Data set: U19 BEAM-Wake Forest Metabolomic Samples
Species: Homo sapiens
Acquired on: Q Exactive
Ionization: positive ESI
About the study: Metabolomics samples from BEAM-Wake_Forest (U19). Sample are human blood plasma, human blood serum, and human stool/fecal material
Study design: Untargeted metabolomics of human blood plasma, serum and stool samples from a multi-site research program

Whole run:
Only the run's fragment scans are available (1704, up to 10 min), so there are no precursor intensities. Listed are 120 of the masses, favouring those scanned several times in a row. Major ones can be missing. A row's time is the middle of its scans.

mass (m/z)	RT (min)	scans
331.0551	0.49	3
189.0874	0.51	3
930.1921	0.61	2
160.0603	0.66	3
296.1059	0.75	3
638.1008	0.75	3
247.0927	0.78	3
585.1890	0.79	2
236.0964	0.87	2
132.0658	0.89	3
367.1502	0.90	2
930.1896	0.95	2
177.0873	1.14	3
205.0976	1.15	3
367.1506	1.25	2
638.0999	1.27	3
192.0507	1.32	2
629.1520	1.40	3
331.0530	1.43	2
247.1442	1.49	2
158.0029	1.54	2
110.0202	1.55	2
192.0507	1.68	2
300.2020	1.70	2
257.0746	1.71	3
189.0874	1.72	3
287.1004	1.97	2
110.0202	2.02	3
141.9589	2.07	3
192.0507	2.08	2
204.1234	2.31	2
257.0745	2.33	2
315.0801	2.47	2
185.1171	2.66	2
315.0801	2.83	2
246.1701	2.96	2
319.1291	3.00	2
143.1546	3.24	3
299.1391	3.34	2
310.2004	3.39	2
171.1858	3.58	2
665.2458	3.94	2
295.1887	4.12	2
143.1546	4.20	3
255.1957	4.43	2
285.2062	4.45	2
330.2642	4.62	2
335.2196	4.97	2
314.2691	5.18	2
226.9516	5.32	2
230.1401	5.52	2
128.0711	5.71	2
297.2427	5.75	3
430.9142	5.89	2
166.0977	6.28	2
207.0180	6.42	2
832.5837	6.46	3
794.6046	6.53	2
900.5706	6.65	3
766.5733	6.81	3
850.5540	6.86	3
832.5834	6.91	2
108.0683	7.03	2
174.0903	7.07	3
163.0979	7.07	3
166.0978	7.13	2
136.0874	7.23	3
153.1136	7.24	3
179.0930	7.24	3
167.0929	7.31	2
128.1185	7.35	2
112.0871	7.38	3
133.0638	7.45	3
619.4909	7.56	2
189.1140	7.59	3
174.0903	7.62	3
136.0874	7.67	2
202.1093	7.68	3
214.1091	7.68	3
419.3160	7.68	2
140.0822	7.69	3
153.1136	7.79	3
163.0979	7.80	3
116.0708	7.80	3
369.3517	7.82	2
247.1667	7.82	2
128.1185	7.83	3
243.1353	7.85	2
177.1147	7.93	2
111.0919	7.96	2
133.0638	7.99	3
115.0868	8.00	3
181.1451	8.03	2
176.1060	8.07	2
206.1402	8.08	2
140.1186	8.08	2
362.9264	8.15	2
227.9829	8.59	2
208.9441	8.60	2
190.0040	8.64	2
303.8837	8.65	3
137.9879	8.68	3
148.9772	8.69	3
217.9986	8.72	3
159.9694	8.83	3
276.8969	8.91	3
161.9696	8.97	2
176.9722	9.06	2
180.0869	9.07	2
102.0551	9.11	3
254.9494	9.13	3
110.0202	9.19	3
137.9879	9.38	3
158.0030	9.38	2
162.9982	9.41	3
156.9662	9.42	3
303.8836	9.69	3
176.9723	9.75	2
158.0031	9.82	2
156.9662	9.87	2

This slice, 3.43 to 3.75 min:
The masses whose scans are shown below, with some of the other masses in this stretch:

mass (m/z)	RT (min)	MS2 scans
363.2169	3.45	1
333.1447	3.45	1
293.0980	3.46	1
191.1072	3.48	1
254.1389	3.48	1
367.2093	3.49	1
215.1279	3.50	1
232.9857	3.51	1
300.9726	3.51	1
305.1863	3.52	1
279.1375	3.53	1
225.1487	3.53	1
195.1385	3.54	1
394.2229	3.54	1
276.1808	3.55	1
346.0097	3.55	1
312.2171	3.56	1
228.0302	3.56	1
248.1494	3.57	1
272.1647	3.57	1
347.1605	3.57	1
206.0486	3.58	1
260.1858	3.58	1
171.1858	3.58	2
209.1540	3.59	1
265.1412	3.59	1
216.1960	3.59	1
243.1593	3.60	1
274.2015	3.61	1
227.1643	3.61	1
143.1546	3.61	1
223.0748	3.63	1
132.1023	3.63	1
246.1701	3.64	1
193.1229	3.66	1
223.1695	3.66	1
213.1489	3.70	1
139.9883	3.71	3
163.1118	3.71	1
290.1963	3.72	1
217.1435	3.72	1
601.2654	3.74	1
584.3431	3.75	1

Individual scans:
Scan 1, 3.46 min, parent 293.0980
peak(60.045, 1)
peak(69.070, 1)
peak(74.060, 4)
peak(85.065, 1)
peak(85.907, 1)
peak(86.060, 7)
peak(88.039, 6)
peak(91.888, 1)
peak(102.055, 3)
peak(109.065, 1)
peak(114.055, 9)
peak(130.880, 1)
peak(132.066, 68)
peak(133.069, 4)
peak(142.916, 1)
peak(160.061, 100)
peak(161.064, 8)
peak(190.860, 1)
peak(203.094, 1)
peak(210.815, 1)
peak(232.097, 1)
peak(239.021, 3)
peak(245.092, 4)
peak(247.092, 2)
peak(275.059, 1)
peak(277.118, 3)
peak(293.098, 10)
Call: [M+H]+, C10H16N2O8, O=C(O)CN(CCN(CC(=O)O)CC(=O)O)CC(=O)O, EDTA [level 2]. (Organic acids and derivatives > Carboxylic acids and derivatives).
Assigned peaks: 293.098: precursor; 247.092: C9H15N2O6+ (CH2O2 lost); 160.061: C6H10NO4+ (*CCN(CC(=O)O)CC(=O)O); 132.066: C5H10NO3+ (C5H7NO5 lost); 114.055: C5H8NO2+ (C5H9NO6 lost); 102.055: C4H8NO2+ (C6H9NO6 lost); 88.039: C3H6NO2+; 86.060: C4H8NO+; 74.060: C3H8NO+; 60.045: C2H6NO+

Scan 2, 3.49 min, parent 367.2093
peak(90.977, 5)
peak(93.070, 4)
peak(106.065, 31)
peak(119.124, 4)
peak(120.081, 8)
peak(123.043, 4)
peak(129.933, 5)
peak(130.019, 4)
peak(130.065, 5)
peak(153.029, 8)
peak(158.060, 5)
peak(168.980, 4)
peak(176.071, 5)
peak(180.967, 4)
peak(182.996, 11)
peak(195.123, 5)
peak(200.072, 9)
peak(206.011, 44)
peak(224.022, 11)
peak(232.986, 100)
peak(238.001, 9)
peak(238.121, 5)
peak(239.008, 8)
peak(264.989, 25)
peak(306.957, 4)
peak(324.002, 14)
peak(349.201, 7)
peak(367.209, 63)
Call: Ion formula C18H32NaO6+; adduct and structure open. Another ion of the same compound would help confirm this. Much of the strong signal is not assigned to this ion.

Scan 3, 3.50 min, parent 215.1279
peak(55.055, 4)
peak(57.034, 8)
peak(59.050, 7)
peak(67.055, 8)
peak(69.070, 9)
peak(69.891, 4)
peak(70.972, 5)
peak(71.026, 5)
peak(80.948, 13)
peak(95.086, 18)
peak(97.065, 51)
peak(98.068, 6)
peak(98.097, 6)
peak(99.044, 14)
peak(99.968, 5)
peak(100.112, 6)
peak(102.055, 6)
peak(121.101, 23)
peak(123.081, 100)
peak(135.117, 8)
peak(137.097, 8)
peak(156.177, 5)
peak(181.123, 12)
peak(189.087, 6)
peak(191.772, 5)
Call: Ion C11H19O4+, likely [M+H]+ of C11H18O4; structure open. (p = 0.87).
Assigned peaks: 137.097: C9H13O+ (C2H6O3 lost); 135.117: C10H15+ (CH4O4 lost); 123.081: C8H11O+ (C3H8O3 lost); 121.101: C9H13+ (C2H6O4 lost); 99.044: C5H7O2+ (C6H12O2 lost); 97.065: C6H9O+ (C5H10O3 lost); 95.086: C7H11+ (C4H8O4 lost); 69.070: C5H9+ (C6H10O4 lost); 67.055: C5H7+ (C6H12O4 lost); 59.050: C3H7O+ (C8H12O3 lost); 57.034: C3H5O+ (C8H14O3 lost)

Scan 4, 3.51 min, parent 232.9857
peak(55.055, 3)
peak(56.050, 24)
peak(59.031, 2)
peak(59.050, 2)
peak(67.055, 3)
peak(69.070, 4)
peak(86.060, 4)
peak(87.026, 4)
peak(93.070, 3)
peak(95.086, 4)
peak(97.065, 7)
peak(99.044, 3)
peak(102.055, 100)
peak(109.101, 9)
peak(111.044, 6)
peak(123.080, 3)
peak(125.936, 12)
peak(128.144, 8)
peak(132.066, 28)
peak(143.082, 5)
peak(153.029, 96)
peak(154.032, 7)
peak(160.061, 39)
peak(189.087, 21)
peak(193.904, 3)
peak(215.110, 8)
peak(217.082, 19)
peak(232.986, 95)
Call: Mass differences fit SO3 to 153.029.

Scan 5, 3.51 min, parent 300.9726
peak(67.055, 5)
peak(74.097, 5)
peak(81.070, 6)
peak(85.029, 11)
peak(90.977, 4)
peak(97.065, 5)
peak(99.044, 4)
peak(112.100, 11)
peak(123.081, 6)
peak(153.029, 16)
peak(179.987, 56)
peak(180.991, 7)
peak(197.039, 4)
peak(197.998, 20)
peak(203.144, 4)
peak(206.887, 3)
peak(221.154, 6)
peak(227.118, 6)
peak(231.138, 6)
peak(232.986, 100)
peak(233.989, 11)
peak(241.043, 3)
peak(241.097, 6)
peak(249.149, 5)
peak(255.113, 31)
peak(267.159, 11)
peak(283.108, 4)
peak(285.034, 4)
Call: Likely inorganic or metal-containing ion. This scan alone may not settle the call. (p = 0.78)

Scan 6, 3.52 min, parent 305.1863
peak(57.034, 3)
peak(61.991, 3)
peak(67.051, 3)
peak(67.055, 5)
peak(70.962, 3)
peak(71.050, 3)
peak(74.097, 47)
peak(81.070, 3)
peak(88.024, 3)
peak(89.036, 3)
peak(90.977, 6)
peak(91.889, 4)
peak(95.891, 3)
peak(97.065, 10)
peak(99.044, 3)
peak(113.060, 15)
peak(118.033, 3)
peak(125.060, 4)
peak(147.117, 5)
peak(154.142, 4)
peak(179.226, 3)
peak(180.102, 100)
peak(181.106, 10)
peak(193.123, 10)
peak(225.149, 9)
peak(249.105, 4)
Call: Ion formula probably C17H25N2O3+. (p = 0.66).
Assigned peaks: 225.149: C13H21O3+ (C4H4N2 lost); 193.123: C12H17O2+ (C5H8N2O lost); 180.102: C10H14NO2+ (C7H11NO lost); 147.117: C11H15+ (C6H10N2O3 lost); 113.060: C6H9O2+ (C11H16N2O lost); 97.065: C6H9O+; 74.097: C4H12N+; 67.055: C5H7+

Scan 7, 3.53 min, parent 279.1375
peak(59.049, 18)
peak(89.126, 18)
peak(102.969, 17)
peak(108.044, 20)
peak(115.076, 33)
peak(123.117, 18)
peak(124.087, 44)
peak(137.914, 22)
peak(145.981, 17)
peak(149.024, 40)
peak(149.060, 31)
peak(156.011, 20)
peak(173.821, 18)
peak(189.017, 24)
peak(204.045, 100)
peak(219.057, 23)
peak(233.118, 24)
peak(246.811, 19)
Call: Low-mass fragments fit 124.087 C6H10N3+, 123.117 C9H15+, 115.076 C6H11O2+, 59.049 C3H7O+.

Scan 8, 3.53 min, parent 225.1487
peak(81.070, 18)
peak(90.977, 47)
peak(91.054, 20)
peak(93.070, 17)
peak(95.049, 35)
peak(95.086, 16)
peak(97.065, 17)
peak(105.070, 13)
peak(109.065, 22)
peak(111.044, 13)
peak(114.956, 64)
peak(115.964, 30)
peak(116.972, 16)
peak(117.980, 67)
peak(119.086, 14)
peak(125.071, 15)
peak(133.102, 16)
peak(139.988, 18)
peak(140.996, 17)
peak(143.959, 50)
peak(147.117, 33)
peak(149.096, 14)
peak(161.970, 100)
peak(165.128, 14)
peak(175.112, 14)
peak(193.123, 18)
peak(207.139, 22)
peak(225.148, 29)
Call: Ion formula C13H21O3+; adduct and structure open. This scan alone may not settle the call. Much of the strong signal is not assigned to this ion.

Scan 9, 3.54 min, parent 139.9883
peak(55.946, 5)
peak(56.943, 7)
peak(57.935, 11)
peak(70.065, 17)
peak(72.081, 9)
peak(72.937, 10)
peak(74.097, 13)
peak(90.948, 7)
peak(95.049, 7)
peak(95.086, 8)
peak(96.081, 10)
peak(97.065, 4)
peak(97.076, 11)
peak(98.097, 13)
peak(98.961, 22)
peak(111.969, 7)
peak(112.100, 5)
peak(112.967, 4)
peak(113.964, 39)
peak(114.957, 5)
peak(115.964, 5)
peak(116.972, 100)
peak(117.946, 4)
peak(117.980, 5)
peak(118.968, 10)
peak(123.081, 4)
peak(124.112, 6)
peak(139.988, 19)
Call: Likely inorganic or metal-containing ion. (p = 0.80)

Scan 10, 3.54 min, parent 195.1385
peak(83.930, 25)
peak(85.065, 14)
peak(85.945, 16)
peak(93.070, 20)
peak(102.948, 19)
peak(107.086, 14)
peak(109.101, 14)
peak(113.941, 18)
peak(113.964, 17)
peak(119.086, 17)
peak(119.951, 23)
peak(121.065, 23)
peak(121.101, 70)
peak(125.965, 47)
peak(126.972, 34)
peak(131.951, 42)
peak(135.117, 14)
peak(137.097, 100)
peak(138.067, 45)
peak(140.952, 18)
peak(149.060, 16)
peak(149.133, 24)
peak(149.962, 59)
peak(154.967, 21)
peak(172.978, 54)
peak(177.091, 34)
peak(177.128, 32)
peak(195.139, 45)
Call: Ion C12H19O2+, likely [M+H]+ of C12H18O2; structure open.

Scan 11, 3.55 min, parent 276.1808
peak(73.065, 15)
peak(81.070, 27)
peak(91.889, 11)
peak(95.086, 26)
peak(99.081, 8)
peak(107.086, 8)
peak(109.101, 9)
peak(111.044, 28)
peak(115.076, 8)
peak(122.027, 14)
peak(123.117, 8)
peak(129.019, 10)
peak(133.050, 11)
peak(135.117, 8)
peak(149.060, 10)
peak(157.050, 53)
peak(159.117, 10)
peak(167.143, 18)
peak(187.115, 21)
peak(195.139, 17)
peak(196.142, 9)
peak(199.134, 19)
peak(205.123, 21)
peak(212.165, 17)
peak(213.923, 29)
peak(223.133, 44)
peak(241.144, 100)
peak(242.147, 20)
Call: Ion formula probably C13H26NO5+. (p = 0.80).
Assigned peaks: 241.144: C13H21O4+ (H2O + NH3 lost); 223.133: C13H19O3+ (2 H2O + NH3 lost); 212.165: C12H22NO2+ (CH2O2 + H2O lost); 205.123: C13H17O2+; 199.134: C11H19O3+ (C2H7NO2 lost); 195.139: C12H19O2+; 167.143: C11H19O+ (C2H7NO4 lost); 159.117: C12H15+; 149.060: C9H9O2+; 135.117: C10H15+; 133.050: C5H9O4+ (C8H17NO lost); 129.019: C5H5O4+; 123.117: C9H15+ (C4H11NO5 lost); 115.076: C6H11O2+ (C7H15NO3 lost); 111.044: C6H7O2+; 109.101: C8H13+ (C5H13NO5 lost); 107.086: C8H11+; 99.081: C6H11O+ (C7H15NO4 lost); 95.086: C7H11+ (C6H15NO5 lost); 81.070: C6H9+ (C7H17NO5 lost); 73.065: C4H9O+

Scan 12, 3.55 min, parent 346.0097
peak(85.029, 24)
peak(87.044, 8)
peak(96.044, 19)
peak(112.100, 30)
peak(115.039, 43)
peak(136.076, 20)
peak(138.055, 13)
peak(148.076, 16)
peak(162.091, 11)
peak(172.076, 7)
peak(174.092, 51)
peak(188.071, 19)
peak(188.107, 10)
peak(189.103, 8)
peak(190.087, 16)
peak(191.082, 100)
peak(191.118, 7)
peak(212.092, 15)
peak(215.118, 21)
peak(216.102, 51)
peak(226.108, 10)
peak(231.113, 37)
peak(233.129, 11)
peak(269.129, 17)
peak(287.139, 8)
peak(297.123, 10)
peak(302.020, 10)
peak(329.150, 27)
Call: Low-mass fragments fit 138.055 C7H8NO2+, 136.076 C8H10NO+, 115.039 C5H7O3+, 96.044 C5H6NO+, 87.044 C4H7O2+, 85.029 C4H5O2+.

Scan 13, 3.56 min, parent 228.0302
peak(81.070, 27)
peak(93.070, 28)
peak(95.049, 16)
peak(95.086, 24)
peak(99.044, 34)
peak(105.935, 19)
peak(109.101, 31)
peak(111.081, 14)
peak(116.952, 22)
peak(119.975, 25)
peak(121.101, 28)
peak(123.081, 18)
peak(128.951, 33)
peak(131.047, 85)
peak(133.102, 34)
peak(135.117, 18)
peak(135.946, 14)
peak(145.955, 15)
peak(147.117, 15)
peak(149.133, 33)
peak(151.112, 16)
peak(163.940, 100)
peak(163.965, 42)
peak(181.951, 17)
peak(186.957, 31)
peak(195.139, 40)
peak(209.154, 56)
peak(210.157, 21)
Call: No annotation.

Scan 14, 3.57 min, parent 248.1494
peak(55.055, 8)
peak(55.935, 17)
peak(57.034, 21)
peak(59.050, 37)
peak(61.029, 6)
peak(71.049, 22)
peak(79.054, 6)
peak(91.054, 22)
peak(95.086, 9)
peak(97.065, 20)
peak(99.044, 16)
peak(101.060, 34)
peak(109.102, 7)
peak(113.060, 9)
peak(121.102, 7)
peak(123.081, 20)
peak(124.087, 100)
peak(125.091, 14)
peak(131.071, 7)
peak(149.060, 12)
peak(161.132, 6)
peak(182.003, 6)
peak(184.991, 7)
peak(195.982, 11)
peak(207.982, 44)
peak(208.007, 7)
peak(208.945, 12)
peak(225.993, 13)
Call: Ion formula probably C11H22NO5+. This scan alone may not settle the call.

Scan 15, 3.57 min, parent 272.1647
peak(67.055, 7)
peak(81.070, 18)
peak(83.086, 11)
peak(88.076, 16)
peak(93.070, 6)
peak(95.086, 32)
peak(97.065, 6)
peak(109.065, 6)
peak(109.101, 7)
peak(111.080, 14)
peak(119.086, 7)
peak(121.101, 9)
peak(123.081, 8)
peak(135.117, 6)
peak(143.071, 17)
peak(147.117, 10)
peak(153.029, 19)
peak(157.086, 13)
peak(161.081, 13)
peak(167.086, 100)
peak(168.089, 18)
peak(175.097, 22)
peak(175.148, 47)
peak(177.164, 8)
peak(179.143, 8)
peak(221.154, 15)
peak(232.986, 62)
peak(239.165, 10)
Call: Ion C17H22NO2+, likely [M+H]+ of C17H21NO2; structure open. (p = 0.82). Class: Benzene and substituted derivatives.
Assigned peaks: 179.143: C12H19O+ (C5H3NO lost); 175.148: C13H19+ (C4H3NO2 lost); 167.086: C13H11+ (C4H11NO2 lost); 147.117: C11H15+ (C6H7NO2 lost); 135.117: C10H15+ (C7H7NO2 lost); 123.081: C8H11O+ (C9H11NO lost); 121.101: C9H13+ (C8H9NO2 lost); 119.086: C9H11+ (C8H11NO2 lost); 111.080: C7H11O+ (C10H11NO lost); 109.101: C8H13+ (C9H9NO2 lost); 109.065: C7H9O+ (C10H13NO lost); 97.065: C6H9O+ (C11H13NO lost); 95.086: C7H11+ (C10H11NO2 lost); 93.070: C7H9+ (C10H13NO2 lost); 88.076: C4H10NO+ (C13H12O lost); 83.086: C6H11+ (C11H11NO2 lost); 81.070: C6H9+ (C11H13NO2 lost); 67.055: C5H7+
Chance of each structure: Diphenhydramine-N-oxide, C[N+](C)([O-])CCOC(c1ccccc1)c1ccccc1 as [M+H]+: 21%; (4-phenylphenyl)methyl butanoate, CCCC(=O)OCc1ccc(-c2ccccc2)cc1 as [M+NH4]+: 17%; none of these: 62%

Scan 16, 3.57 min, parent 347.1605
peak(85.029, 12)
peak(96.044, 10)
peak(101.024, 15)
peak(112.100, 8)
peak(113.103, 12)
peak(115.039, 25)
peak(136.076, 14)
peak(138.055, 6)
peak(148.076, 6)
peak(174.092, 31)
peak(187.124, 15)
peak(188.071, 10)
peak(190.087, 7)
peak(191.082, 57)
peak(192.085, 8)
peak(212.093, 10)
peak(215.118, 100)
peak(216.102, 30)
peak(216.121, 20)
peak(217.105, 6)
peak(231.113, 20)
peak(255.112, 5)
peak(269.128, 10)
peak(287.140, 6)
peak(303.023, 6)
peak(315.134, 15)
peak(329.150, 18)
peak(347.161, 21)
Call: Ion formula probably C18H23N2O5+. (p = 0.75).
Assigned peaks: 347.161: precursor; 329.150: C18H21N2O4+ (H2O lost); 315.134: C17H19N2O4+ (CH4O lost); 287.140: C16H19N2O3+ (C2H4O2 lost); 269.128: C16H17N2O2+ (C2H6O3 lost); 255.112: C15H15N2O2+ (C3H8O3 lost); 231.113: C13H15N2O2+ (C5H8O3 lost); 216.102: C13H14NO2+ (C5H9NO3 lost); 215.118: C13H15N2O+ (C5H8O4 lost); 212.093: C10H14NO4+ (C8H9NO lost); 191.082: C10H11N2O2+ (C8H12O3 lost); 190.087: C11H12NO2+ (C7H11NO3 lost); 188.071: C11H10NO2+ (C7H13NO3 lost); 187.124: C12H15N2+ (C6H8O5 lost); 174.092: C11H12NO+ (C7H11NO4 lost); 148.076: C9H10NO+ (C9H13NO4 lost); 138.055: C7H8NO2+; 136.076: C8H10NO+; 115.039: C5H7O3+; 101.024: C4H5O3+; 96.044: C5H6NO+; 85.029: C4H5O2+

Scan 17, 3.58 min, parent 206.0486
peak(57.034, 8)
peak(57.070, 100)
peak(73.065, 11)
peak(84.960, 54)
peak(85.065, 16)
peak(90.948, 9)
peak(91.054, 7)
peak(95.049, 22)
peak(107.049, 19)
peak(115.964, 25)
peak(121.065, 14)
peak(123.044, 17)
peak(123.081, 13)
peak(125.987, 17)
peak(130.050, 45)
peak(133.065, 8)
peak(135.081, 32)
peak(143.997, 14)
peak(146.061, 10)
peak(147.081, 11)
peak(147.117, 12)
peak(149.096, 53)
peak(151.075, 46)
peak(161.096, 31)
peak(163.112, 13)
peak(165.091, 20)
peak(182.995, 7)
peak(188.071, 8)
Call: Low-mass fragments fit 130.050 C5H8NO3+, 95.049 C6H7O+, 91.054 C7H7+, 85.065 C5H9O+, 73.065 C4H9O+, 57.070 C4H9+, 57.034 C3H5O+.

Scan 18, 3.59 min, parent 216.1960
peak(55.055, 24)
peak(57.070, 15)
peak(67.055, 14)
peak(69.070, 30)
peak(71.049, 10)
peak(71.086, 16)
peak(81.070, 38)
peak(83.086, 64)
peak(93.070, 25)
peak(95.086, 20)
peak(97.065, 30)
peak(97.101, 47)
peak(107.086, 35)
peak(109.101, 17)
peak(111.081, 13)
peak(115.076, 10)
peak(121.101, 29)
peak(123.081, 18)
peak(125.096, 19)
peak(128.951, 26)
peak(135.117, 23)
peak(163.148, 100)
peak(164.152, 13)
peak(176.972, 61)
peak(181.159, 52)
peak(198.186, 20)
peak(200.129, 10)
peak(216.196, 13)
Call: Ion formula C12H26NO2+; adduct and structure open. (p = 0.99).
Assigned peaks: 216.196: precursor; 198.186: C12H24NO+ (H2O lost); 181.159: C12H21O+ (H2O + NH3 lost); 163.148: C12H19+ (2 H2O + NH3 lost); 135.117: C10H15+; 121.101: C9H13+; 115.076: C6H11O2+ (C6H15N lost); 111.081: C7H11O+; 109.101: C8H13+; 107.086: C8H11+; 97.101: C7H13+ (C5H13NO2 lost); 97.065: C6H9O+; 95.086: C7H11+; 93.070: C7H9+; 83.086: C6H11+ (C6H15NO2 lost); 81.070: C6H9+; 71.086: C5H11+ (C7H15NO2 lost); 71.049: C4H7O+ (C8H19NO lost); 69.070: C5H9+ (C7H17NO2 lost); 67.055: C5H7+; 57.070: C4H9+ (C8H17NO2 lost); 55.055: C4H7+ (C8H19NO2 lost)

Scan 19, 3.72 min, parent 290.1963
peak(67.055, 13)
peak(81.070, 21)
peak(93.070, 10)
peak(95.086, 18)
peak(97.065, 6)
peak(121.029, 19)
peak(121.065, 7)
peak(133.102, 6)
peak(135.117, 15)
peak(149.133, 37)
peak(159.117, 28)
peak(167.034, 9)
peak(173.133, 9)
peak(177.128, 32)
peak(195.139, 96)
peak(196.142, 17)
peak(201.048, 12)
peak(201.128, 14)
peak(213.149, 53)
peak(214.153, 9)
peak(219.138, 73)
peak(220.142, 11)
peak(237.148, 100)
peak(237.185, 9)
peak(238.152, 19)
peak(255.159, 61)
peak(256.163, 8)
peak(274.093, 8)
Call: Ion C14H28NO5+, likely [M+NH4]+ of C14H24O5; structure open. (p = 0.97).
Assigned peaks: 255.159: C14H23O4+ (H2O + NH3 lost); 237.148: C14H21O3+ (2 H2O + NH3 lost); 219.138: C14H19O2+; 213.149: C12H21O3+ (C2H7NO2 lost); 201.128: C14H17O+; 195.139: C12H19O2+; 177.128: C12H17O+; 173.133: C13H17+; 159.117: C12H15+; 149.133: C11H17+; 135.117: C10H15+; 133.102: C10H13+; 121.065: C8H9O+; 121.029: C7H5O2+; 97.065: C6H9O+ (C8H19NO4 lost); 95.086: C7H11+ (C7H17NO5 lost); 93.070: C7H9+; 81.070: C6H9+; 67.055: C5H7+
Chance of each structure for C14H24O5 [M+NH4]+: 8-[5-(carboxymethyl)oxolan-2-yl]octanoic acid, O=C(O)CCCCCCCC1CCC(CC(=O)O)O1: 27%; none of these: 73%

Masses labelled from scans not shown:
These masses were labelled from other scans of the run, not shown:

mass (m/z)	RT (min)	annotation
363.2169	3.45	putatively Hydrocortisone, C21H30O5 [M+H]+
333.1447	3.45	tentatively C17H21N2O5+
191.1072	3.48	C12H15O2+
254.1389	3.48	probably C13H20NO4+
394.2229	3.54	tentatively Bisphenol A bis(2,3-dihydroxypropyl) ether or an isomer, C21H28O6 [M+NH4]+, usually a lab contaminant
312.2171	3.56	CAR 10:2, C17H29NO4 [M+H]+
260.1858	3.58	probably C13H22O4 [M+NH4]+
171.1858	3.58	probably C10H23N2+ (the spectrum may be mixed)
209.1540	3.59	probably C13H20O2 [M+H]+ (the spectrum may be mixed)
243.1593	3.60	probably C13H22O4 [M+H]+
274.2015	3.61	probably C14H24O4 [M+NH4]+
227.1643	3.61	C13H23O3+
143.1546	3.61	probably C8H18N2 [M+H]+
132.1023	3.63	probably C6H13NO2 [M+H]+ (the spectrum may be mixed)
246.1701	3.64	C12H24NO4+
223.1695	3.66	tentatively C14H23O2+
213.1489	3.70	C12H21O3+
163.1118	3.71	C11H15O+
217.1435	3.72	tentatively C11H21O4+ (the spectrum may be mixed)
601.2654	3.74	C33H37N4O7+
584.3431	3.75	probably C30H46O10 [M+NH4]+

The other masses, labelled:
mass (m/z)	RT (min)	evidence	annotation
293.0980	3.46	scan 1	putatively EDTA, C10H16N2O8 [M+H]+, usually a lab contaminant
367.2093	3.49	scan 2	probably C18H32NaO6+ (the spectrum may be mixed)
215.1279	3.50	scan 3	probably C11H18O4 [M+H]+
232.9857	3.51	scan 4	unknown
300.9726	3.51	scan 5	probably an inorganic or metal-containing ion
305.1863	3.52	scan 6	tentatively C17H25N2O3+
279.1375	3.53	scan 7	unknown
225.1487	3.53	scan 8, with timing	probably [M+H-H2O]+ of the molecule that gives 243.1593 (C13H22O4)
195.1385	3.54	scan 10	probably C12H18O2 [M+H]+
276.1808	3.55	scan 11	tentatively C13H26NO5+
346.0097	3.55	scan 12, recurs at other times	unknown (perhaps background, or a peak's tail)
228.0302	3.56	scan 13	unknown
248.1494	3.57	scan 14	tentatively C11H22NO5+
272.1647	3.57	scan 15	probably C17H21NO2 [M+H]+
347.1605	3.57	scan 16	tentatively C18H23N2O5+
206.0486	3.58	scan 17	unknown
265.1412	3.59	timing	probably [M+Na]+ of the molecule that gives 243.1593 (C13H22O4)
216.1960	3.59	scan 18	C12H26NO2+
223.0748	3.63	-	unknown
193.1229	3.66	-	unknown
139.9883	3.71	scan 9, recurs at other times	probably an inorganic or metal-containing ion (perhaps background, or a peak's tail)
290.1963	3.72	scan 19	probably C14H24O5 [M+NH4]+

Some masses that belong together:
- At 3.60 min, 3 masses probably come from one molecule, C13H22O4: 243.1593 [M+H]+, 265.1412 [M+Na]+ and 225.1487 [M+H-H2O]+.